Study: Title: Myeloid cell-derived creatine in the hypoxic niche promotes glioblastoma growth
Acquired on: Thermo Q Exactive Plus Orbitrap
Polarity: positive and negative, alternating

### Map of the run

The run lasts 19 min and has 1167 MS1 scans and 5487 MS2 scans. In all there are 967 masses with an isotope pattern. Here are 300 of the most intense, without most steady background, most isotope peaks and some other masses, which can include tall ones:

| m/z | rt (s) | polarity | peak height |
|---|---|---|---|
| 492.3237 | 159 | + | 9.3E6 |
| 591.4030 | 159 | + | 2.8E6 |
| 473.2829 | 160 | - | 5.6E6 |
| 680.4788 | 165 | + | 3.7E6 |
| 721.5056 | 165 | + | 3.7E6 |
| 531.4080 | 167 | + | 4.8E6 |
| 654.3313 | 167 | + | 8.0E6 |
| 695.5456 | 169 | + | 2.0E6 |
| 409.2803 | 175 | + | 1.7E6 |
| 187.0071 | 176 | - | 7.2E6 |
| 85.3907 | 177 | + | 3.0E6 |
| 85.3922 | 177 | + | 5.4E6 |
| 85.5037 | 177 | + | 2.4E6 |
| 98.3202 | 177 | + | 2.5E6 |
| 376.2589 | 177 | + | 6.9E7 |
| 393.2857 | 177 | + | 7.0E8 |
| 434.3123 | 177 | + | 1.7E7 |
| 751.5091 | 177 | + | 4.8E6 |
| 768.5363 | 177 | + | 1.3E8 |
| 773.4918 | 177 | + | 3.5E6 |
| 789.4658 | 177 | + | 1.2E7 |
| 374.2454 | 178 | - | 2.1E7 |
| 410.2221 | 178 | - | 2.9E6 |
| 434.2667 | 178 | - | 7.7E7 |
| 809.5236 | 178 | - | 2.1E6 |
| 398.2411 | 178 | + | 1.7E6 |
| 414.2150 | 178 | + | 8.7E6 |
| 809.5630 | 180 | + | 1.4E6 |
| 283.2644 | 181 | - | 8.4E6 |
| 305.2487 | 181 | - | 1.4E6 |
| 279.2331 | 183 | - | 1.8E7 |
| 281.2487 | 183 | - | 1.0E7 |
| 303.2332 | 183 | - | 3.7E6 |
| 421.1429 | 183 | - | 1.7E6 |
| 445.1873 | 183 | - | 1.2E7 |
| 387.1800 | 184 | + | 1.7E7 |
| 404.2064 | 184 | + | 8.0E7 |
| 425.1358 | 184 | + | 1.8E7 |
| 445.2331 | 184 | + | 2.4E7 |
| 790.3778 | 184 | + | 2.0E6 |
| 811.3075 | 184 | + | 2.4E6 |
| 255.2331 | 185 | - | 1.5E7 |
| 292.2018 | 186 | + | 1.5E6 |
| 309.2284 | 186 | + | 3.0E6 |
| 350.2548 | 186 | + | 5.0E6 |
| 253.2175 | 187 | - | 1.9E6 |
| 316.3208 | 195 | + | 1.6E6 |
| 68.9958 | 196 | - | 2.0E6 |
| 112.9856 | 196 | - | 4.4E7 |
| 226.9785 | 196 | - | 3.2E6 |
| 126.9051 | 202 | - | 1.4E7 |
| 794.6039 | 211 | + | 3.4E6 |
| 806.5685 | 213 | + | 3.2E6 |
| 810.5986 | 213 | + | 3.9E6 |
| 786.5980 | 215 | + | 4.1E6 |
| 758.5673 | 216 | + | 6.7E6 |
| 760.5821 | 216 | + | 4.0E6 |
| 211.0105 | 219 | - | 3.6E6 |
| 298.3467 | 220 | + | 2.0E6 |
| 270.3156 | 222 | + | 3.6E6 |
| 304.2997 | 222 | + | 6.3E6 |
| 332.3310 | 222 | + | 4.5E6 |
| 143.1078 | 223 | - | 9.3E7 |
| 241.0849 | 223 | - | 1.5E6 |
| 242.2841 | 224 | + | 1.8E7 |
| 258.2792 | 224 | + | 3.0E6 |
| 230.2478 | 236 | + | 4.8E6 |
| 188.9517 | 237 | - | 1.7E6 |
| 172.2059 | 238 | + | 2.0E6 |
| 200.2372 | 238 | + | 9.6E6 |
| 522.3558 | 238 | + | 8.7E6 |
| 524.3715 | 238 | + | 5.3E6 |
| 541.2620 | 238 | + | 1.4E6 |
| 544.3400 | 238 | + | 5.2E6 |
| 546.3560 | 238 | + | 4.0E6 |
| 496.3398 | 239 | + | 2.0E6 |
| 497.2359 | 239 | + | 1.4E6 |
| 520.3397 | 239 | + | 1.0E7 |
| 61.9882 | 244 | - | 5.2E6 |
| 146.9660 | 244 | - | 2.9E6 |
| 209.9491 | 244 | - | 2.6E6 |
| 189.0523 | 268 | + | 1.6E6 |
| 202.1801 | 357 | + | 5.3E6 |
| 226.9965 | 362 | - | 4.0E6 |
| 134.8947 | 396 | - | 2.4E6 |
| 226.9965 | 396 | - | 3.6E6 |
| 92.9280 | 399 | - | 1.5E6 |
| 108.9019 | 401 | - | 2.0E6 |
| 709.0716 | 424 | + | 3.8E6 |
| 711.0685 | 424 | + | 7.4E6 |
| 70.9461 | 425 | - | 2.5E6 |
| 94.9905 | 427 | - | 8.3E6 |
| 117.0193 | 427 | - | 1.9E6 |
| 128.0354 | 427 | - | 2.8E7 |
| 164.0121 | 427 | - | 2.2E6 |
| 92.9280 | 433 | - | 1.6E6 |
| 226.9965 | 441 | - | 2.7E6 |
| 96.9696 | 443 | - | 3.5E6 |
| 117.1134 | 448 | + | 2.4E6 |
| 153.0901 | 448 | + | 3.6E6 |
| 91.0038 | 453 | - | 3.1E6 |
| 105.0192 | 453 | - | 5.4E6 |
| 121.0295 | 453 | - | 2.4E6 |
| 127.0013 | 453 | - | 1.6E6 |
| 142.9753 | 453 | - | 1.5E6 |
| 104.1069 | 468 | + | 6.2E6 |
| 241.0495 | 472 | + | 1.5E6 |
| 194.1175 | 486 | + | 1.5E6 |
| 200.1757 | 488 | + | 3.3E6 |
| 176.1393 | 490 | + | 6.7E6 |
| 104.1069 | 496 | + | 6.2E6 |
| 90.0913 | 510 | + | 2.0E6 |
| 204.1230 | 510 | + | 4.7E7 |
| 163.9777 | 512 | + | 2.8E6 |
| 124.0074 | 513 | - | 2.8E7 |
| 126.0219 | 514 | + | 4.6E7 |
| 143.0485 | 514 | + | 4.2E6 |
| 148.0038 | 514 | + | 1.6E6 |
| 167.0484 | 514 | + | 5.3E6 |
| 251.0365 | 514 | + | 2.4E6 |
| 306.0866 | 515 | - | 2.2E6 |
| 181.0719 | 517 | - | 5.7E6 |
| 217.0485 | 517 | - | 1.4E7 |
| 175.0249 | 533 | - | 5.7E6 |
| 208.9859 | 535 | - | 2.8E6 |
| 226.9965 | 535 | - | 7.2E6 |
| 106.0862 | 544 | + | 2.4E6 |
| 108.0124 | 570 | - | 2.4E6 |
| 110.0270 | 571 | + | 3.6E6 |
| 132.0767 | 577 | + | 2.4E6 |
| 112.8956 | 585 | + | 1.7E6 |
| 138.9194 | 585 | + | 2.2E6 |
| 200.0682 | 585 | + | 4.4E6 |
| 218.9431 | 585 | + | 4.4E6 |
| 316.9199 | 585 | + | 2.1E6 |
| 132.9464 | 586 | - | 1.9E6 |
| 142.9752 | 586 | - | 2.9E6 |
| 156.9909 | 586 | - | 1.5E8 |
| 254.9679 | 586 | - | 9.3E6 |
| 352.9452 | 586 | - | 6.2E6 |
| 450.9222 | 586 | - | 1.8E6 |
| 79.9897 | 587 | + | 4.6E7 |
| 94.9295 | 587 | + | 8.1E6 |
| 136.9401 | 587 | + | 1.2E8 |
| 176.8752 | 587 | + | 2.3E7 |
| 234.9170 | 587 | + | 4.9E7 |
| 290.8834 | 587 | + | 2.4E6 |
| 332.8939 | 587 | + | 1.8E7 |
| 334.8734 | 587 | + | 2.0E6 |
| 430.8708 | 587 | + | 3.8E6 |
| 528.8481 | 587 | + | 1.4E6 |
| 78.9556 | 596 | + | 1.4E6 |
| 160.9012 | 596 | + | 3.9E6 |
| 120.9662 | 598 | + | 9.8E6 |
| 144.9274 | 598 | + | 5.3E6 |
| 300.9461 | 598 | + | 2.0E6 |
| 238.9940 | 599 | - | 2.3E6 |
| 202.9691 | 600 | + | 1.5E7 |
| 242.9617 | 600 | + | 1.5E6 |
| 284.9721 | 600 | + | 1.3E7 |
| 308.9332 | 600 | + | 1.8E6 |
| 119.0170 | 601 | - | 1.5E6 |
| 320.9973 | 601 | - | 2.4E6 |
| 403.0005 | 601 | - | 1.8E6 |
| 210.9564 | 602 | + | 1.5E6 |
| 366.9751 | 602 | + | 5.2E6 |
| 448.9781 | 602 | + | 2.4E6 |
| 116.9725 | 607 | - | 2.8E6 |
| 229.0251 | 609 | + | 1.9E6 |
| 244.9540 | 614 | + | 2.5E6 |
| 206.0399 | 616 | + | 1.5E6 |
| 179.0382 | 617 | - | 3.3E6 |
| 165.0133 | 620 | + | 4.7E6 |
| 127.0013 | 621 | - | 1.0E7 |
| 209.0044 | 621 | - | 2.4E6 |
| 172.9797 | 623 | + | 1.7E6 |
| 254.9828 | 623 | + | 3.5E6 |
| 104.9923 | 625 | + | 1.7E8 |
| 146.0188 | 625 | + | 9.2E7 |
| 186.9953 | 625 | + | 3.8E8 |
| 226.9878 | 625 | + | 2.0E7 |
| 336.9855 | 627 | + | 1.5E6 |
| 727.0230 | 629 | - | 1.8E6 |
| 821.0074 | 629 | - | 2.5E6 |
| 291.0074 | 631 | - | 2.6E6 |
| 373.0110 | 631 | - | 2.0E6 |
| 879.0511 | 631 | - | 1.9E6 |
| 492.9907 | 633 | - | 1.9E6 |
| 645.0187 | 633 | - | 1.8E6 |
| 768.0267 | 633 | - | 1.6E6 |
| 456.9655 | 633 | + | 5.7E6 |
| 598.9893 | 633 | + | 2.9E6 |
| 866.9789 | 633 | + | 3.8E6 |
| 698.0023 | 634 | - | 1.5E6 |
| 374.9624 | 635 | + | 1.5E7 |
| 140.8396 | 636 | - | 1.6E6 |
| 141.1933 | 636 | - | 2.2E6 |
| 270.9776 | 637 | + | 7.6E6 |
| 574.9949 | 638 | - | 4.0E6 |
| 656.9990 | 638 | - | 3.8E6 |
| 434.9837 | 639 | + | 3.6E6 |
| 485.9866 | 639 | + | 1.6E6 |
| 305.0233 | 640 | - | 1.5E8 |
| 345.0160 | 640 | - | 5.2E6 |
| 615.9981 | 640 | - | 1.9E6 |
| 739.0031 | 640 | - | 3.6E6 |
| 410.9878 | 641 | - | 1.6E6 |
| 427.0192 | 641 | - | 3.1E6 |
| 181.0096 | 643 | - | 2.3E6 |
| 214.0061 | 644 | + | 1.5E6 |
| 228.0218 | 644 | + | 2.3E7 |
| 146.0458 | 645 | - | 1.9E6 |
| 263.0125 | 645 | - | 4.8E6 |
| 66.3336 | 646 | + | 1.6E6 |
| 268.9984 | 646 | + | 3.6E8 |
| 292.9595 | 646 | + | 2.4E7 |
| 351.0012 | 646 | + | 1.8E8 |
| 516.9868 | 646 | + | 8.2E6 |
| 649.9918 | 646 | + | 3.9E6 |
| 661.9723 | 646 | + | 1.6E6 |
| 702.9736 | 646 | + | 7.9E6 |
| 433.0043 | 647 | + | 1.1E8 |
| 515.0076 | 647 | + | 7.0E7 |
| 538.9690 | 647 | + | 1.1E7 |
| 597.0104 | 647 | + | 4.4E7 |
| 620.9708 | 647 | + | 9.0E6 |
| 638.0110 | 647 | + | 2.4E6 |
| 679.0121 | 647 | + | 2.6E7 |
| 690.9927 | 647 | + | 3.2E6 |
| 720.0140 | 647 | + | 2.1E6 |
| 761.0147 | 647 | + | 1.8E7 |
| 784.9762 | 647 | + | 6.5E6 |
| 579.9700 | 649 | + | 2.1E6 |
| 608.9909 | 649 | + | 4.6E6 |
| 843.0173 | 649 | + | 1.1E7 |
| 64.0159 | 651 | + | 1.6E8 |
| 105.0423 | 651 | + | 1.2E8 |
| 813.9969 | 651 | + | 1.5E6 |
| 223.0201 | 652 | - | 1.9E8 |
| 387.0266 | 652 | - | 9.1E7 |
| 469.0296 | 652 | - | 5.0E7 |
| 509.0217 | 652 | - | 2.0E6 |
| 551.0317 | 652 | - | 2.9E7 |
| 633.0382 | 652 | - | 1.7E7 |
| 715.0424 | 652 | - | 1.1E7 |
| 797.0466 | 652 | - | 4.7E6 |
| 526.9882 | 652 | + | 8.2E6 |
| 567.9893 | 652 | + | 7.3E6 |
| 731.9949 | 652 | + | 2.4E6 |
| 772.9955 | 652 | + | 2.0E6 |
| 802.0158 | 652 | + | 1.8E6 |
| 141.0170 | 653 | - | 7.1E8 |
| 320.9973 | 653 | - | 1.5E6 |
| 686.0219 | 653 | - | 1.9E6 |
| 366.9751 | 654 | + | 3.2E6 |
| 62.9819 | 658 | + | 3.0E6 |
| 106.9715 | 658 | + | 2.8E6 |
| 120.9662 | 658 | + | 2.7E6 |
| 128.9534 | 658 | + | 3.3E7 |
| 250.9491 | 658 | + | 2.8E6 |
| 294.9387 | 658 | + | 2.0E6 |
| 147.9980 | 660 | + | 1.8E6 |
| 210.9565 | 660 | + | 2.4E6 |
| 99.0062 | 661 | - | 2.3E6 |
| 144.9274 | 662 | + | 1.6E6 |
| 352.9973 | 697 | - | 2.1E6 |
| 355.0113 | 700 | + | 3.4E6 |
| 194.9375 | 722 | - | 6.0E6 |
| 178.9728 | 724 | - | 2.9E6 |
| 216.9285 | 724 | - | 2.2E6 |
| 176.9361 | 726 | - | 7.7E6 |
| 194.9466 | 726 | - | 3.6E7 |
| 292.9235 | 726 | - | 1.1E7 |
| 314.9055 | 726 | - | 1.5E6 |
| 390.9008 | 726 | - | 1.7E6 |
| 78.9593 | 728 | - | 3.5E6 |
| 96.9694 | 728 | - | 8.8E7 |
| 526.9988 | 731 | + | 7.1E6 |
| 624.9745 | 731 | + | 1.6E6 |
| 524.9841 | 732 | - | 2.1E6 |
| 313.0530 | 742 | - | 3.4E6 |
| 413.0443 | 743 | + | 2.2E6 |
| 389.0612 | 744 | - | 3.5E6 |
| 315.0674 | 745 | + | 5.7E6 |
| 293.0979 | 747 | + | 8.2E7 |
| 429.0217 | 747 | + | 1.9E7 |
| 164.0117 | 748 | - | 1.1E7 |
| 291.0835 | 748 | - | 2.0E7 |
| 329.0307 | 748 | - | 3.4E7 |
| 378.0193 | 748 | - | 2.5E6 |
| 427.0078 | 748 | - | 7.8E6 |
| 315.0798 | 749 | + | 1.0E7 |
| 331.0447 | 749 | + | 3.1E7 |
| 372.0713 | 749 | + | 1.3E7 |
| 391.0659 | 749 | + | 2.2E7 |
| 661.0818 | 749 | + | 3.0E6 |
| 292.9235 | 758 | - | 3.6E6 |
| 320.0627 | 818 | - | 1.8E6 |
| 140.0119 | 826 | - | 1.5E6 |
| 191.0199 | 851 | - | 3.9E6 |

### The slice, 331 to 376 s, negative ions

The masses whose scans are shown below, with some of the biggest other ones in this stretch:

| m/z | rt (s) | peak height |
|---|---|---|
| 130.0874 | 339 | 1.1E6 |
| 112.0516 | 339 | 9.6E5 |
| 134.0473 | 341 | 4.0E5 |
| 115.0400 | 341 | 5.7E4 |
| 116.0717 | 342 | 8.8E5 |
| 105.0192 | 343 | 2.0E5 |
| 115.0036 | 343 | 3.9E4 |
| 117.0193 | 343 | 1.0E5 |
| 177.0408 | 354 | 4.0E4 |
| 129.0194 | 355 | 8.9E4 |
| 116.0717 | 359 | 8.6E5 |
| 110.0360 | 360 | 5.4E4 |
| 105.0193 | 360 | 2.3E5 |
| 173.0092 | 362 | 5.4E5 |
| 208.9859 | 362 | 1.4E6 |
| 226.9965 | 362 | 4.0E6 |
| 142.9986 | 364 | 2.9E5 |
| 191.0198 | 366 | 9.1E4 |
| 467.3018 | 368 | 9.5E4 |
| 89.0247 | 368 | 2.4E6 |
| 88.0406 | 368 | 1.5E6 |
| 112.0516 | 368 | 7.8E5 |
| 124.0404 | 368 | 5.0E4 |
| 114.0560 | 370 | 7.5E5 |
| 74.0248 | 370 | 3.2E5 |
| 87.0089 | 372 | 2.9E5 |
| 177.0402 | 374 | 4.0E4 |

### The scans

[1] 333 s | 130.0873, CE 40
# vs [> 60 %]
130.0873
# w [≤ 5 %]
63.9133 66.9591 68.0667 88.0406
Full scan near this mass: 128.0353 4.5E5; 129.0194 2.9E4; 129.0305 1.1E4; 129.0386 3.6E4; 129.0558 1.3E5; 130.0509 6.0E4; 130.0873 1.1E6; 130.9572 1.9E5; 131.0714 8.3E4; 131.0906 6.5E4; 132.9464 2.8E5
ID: The ion is C6H12NO2-.
Fragment ions: 88.0406 C3H6NO2-; 130.0873 C6H12NO2- (precursor)

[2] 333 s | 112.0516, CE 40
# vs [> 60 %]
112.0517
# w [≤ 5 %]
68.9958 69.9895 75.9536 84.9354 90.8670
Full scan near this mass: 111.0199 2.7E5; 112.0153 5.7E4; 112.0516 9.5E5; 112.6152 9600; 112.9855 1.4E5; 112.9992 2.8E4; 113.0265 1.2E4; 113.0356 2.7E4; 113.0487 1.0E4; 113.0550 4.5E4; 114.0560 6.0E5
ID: Ion formula probably C4H6N3O-.

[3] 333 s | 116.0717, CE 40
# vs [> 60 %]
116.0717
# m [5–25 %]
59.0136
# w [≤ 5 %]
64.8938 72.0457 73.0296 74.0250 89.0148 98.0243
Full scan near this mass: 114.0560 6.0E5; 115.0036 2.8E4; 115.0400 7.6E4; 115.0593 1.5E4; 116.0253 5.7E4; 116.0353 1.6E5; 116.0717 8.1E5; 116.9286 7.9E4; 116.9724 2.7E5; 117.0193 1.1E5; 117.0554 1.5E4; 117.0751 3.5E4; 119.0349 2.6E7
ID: The ion is C5H10NO2-.
Fragment ions: 59.0136 C2H3O2-; 72.0457 C3H6NO-; 73.0296 C3H5O2-; 74.0250 C2H4NO2-; 116.0717 C5H10NO2- (precursor)

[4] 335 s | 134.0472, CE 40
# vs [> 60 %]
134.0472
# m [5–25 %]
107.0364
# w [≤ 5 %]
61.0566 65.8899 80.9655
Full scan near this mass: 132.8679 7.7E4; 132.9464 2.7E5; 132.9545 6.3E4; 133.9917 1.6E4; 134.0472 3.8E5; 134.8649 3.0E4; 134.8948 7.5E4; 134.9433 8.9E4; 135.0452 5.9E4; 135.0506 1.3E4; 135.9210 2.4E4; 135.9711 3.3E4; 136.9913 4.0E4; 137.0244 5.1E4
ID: The ion is C5H4N5-.
Fragment ions: 107.0364 C4H3N4-; 134.0472 C5H4N5- (precursor)

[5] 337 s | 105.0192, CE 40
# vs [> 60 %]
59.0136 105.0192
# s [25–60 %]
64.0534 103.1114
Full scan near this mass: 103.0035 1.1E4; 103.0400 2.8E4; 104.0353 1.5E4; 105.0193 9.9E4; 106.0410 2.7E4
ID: The ion is C3H5O4-.
Fragment ions: 59.0136 C2H3O2-; 105.0192 C3H5O4- (precursor)

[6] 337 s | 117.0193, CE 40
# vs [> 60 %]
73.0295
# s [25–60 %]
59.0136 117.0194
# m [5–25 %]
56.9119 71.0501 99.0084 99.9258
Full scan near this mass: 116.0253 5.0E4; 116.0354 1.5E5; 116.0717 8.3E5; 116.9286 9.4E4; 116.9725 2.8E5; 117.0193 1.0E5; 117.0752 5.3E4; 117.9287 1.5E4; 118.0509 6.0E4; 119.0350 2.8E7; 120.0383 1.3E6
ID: The ion is C4H5O4-.
Fragment ions: 59.0136 C2H3O2-; 73.0295 C3H5O2-; 99.0084 C4H3O3-; 117.0194 C4H5O4- (precursor)

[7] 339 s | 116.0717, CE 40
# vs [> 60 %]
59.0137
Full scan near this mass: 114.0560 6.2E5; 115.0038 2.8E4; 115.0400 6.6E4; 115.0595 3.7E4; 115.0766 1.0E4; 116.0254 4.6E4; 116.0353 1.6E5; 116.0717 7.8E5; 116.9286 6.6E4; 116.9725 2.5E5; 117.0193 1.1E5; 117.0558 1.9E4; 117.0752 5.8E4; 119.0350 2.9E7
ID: The ion is C5H10NO2-.
Fragment ions: 59.0137 C2H3O2-

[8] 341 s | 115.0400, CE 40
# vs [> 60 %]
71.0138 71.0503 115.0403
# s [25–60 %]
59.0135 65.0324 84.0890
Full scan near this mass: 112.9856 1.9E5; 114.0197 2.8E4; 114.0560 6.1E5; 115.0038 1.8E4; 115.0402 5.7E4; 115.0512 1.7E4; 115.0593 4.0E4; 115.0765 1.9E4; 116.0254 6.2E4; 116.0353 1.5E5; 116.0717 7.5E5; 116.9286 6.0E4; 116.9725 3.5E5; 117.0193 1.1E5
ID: Ion C5H7O3-, likely [M-H]- of C5H8O3; structure open.
Fragment ions: 59.0135 C2H3O2-; 71.0138 C3H3O2-; 71.0503 C4H7O-; 115.0403 C5H7O3- (precursor)
Possible structures for C5H8O3 [M-H]- (probability): 5-oxopentanoate, O=CCCCC(=O)O: 0.34; 2-(3-methyloxiran-2-yl)acetic acid, CC1OC1CC(=O)O (in silico): 0.03; 4-hydroxy-2-oxopentanal, CC(O)CC(=O)C=O (in silico): 0.03; not listed: 0.60

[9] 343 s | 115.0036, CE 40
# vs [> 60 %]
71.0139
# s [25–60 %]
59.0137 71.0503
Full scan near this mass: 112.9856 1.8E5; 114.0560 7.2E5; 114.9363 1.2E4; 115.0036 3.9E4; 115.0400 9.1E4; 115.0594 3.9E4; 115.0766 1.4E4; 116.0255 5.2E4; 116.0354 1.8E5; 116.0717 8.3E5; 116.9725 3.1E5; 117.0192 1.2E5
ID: The ion is C4H3O4-.
Fragment ions: 59.0137 C2H3O2-; 71.0139 C3H3O2-

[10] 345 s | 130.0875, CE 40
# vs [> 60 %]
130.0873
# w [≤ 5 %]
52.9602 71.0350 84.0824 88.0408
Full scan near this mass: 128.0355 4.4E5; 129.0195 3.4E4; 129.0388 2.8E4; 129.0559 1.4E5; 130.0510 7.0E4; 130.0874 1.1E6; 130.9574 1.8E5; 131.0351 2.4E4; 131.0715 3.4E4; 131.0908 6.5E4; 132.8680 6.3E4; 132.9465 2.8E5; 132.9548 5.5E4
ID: The ion is C6H12NO2-.
Fragment ions: 84.0824 C5H10N-; 88.0408 C3H6NO2-; 130.0873 C6H12NO2- (precursor)

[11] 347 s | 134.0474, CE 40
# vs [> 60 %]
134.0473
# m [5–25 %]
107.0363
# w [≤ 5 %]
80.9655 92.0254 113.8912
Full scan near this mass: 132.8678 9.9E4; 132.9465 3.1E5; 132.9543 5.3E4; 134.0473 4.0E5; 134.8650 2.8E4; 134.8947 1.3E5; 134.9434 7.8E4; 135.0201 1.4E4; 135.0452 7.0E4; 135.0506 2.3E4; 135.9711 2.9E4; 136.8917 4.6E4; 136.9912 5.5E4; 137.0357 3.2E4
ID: The ion is C5H4N5-.
Fragment ions: 92.0254 C4H2N3-; 107.0363 C4H3N4-; 134.0473 C5H4N5- (precursor)

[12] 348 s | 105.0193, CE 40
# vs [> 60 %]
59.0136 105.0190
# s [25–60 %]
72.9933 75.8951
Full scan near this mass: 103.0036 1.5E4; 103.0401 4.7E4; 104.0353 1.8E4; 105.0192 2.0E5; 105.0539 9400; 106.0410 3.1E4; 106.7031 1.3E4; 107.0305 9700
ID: The ion is C3H5O4-.
Fragment ions: 59.0136 C2H3O2-; 72.9933 C2HO3-; 105.0190 C3H5O4- (precursor)

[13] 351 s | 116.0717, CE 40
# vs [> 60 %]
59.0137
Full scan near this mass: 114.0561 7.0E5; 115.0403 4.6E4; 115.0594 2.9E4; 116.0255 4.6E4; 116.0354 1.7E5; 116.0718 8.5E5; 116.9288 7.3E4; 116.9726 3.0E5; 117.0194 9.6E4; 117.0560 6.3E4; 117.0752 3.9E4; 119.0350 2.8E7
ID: The ion is C5H10NO2-.
Fragment ions: 59.0137 C2H3O2-

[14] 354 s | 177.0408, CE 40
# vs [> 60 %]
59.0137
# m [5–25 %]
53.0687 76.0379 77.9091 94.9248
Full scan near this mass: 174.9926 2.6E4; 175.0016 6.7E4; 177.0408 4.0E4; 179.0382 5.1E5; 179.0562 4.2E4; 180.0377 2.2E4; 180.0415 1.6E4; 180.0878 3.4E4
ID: Ion formula probably C6H9O6-. This scan alone may not settle the call.
Fragment ions: 59.0137 C2H3O2-

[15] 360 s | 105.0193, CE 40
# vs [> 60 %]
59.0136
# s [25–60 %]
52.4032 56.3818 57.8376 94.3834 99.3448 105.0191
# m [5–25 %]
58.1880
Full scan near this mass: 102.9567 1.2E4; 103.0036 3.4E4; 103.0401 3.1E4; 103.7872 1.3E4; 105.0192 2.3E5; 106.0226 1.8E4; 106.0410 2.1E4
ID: The ion is C3H5O4-. This scan alone may not settle the call.

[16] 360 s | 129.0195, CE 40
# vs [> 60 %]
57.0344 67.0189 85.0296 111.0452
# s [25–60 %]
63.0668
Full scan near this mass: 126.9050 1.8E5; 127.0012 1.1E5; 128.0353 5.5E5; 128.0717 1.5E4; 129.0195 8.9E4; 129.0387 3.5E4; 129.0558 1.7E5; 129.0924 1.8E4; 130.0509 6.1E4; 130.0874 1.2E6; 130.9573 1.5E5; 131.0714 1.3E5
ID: Ion C5H5O4-, likely [M-H]- of C5H6O4; structure open.
Fragment ions: 57.0344 C3H5O-; 67.0189 C4H3O-; 85.0296 C4H5O2-
Possible structures for C5H6O4 [M-H]- (probability): 2,5-dioxopentanoic acid, O=CCCC(=O)C(=O)O: 0.37; Acetylpyruvic acid, CC(=O)CC(=O)C(=O)O: 0.19; O=C1CCC(C(=O)O)O1: 0.07; not listed: 0.37

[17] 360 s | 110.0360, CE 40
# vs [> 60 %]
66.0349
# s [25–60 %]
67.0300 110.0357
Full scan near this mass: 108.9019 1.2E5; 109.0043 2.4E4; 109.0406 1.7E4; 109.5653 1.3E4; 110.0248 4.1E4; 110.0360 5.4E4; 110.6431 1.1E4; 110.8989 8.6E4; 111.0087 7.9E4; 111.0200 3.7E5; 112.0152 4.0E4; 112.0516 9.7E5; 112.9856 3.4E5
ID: Ion C4H4N3O-, likely [M-H]- of C4H5N3O; structure open.

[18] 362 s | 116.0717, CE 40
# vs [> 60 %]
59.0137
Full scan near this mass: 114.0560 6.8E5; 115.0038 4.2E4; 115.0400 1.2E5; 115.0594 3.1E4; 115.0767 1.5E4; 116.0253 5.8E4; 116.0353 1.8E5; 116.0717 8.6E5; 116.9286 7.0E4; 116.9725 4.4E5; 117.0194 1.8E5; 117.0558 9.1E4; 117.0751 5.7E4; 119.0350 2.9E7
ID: The ion is C5H10NO2-.
Fragment ions: 59.0137 C2H3O2-

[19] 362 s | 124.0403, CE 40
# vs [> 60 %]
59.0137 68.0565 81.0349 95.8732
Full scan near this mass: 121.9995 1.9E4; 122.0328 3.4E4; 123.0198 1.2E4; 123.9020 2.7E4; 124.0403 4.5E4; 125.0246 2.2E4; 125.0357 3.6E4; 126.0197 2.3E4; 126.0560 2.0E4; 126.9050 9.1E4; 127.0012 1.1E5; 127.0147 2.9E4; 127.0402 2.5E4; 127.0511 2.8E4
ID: The ion is C6H6NO2-.
Fragment ions: 59.0137 C2H3O2-; 81.0349 C5H5O-

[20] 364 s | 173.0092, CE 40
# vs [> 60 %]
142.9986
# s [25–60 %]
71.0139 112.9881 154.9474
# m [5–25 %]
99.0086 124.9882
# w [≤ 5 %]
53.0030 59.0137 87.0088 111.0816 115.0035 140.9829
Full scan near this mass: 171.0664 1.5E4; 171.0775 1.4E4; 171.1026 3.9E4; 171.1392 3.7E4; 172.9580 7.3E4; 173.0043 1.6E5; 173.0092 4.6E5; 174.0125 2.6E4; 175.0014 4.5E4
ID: C6H6O6, seen as [M-H]-. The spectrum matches Dehydroascorbic acid, C1(C(O)CO)OC(=O)C(=O)C1=O (MSI level 2).
Fragment ions: 59.0137 C2H3O2- acetate or sugar cross-ring ion; 71.0139 C3H3O2-; 87.0088 C3H3O3-; 99.0086 C4H3O3-; 112.9881 C4HO4- from *C1OC(=O)C(=O)C1=O; 115.0035 C4H3O4-; 142.9986 C5H3O5-

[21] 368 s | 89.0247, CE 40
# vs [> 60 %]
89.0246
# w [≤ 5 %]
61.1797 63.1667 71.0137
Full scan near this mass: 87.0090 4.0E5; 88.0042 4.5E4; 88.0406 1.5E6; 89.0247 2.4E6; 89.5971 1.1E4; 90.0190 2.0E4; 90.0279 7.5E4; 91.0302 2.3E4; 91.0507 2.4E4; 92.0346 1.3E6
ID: The ion is C3H5O3-. This scan alone may not settle the call.

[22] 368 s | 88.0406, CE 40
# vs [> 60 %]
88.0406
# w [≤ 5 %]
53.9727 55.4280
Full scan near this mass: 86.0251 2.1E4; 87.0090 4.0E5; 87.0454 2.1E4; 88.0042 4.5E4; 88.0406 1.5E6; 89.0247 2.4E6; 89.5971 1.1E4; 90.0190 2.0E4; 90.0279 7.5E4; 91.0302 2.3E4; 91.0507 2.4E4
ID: The ion is C3H6NO2-. May be an in-source fragment.

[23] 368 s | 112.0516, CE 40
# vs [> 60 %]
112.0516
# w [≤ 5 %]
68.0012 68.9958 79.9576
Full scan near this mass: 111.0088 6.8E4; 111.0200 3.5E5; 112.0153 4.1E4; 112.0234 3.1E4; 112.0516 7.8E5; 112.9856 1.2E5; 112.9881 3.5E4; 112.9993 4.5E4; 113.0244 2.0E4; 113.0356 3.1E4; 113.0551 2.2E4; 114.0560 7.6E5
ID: The ion is C4H6N3O-. This scan alone may not settle the call.

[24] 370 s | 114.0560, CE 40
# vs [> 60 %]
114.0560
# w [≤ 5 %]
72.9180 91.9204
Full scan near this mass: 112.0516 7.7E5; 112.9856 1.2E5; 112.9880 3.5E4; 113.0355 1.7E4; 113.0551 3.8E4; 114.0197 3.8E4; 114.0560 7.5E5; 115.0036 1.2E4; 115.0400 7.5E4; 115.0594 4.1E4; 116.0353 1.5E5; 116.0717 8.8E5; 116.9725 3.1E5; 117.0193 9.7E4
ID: Ion formula probably C5H8NO2-. This scan alone may not settle the call.

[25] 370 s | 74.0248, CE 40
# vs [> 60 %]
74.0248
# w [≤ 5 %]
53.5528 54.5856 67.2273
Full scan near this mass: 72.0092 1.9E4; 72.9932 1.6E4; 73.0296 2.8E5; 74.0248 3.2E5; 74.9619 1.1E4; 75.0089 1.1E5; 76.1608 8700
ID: The ion is C2H4NO2-. May be an in-source fragment.

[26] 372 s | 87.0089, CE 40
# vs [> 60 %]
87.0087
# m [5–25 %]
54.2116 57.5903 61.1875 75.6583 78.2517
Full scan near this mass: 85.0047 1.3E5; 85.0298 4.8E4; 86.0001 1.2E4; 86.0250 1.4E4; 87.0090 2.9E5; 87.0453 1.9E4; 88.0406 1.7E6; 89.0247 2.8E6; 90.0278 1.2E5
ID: The ion is C3H3O3-. May be an in-source fragment.

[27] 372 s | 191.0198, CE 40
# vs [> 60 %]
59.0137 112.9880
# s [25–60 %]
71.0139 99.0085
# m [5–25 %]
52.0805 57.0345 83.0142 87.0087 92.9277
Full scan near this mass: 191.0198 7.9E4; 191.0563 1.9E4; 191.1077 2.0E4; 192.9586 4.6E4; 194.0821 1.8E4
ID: Ion C6H7O7-, likely [M-H]- of C6H8O7; structure open.
Fragment ions: 57.0345 C3H5O-; 59.0137 C2H3O2-; 71.0139 C3H3O2-; 83.0142 C4H3O2-; 87.0087 C3H3O3-; 99.0085 C4H3O3-; 112.9880 C4HO4-
Possible structures for C6H8O7 [M-H]- (probability): O=C1OC(C(O)CO)C(O)=C1OO: 0.07; 5-[(1S)-1,2-dihydroxyethyl]-3,3-dihydroxyoxolane-2,4-dione, O=C1OC(C(O)CO)C(=O)C1(O)O: 0.07; dehydroascorbate (bicyclic form), O=C1OC2C(O)COC2(O)C1(O)O: 0.05; 5-[(1S)-1,2-dihydroxyethyl]-3,4,5-trihydroxyfuran-2-one, O=C1OC(O)(C(O)CO)C(O)=C1O: 0.04; O=C1OC(C(O)CO)C(O)(O)C1=O (in silico): 0.03; not listed: 0.74

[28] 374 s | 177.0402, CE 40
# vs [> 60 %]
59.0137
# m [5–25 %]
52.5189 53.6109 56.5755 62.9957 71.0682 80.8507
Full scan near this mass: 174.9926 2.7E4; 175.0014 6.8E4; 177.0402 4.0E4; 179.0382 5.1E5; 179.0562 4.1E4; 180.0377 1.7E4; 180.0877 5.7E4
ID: The ion is C6H9O6-.
Fragment ions: 59.0137 C2H3O2-

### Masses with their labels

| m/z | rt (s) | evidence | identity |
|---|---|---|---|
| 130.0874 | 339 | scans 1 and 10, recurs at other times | C6H12NO2- (perhaps background, or a peak's tail) |
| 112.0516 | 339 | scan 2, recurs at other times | tentatively C4H6N3O- (perhaps background, or a peak's tail) |
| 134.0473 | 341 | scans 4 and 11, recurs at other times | C5H4N5- (perhaps background, or a peak's tail) |
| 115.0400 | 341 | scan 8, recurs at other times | probably C5H8O3 [M-H]- (perhaps background, or a peak's tail) |
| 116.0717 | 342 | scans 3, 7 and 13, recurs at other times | C5H10NO2- (perhaps background, or a peak's tail) |
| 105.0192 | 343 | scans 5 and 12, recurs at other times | C3H5O4- (perhaps background, or a peak's tail) |
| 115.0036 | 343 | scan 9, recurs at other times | C4H3O4- (perhaps background, or a peak's tail) |
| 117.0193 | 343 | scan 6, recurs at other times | C4H5O4- (perhaps background, or a peak's tail) |
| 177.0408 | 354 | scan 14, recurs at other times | tentatively C6H9O6- (perhaps background, or a peak's tail) |
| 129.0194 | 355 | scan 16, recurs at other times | probably C5H6O4 [M-H]- (perhaps background, or a peak's tail) |
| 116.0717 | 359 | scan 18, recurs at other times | C5H10NO2- (perhaps background, or a peak's tail) |
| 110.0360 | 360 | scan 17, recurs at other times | probably C4H5N3O [M-H]- (perhaps background, or a peak's tail) |
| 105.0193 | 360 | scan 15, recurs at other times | probably C3H5O4- (perhaps background, or a peak's tail) |
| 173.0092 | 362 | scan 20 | putatively Dehydroascorbic acid, C6H6O6 [M-H]- |
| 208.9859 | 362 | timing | probably [M+Cl]- of the molecule that gives 173.0092 (putatively Dehydroascorbic acid) |
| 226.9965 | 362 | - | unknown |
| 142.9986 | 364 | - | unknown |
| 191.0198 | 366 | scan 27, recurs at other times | probably C6H8O7 [M-H]- (perhaps background, or a peak's tail) |
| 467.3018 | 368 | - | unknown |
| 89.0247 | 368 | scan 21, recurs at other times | probably C3H5O3- (perhaps background, or a peak's tail) |
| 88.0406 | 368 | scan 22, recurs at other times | probably C3H6NO2- (perhaps background, or a peak's tail) |
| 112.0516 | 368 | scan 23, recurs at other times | probably C4H6N3O- (perhaps background, or a peak's tail) |
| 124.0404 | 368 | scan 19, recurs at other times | C6H6NO2- (perhaps background, or a peak's tail) |
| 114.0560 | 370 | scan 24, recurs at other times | tentatively C5H8NO2- (perhaps background, or a peak's tail) |
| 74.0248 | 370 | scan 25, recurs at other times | probably C2H4NO2- (perhaps background, or a peak's tail) |
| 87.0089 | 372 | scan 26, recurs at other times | probably C3H3O3- (perhaps background, or a peak's tail) |
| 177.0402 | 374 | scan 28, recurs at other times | C6H9O6- (perhaps background, or a peak's tail) |

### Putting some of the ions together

- At 362 s, 2 masses probably come from one molecule, putatively Dehydroascorbic acid (C6H6O6): 173.0092 [M-H]- and 208.9859 [M+Cl]-.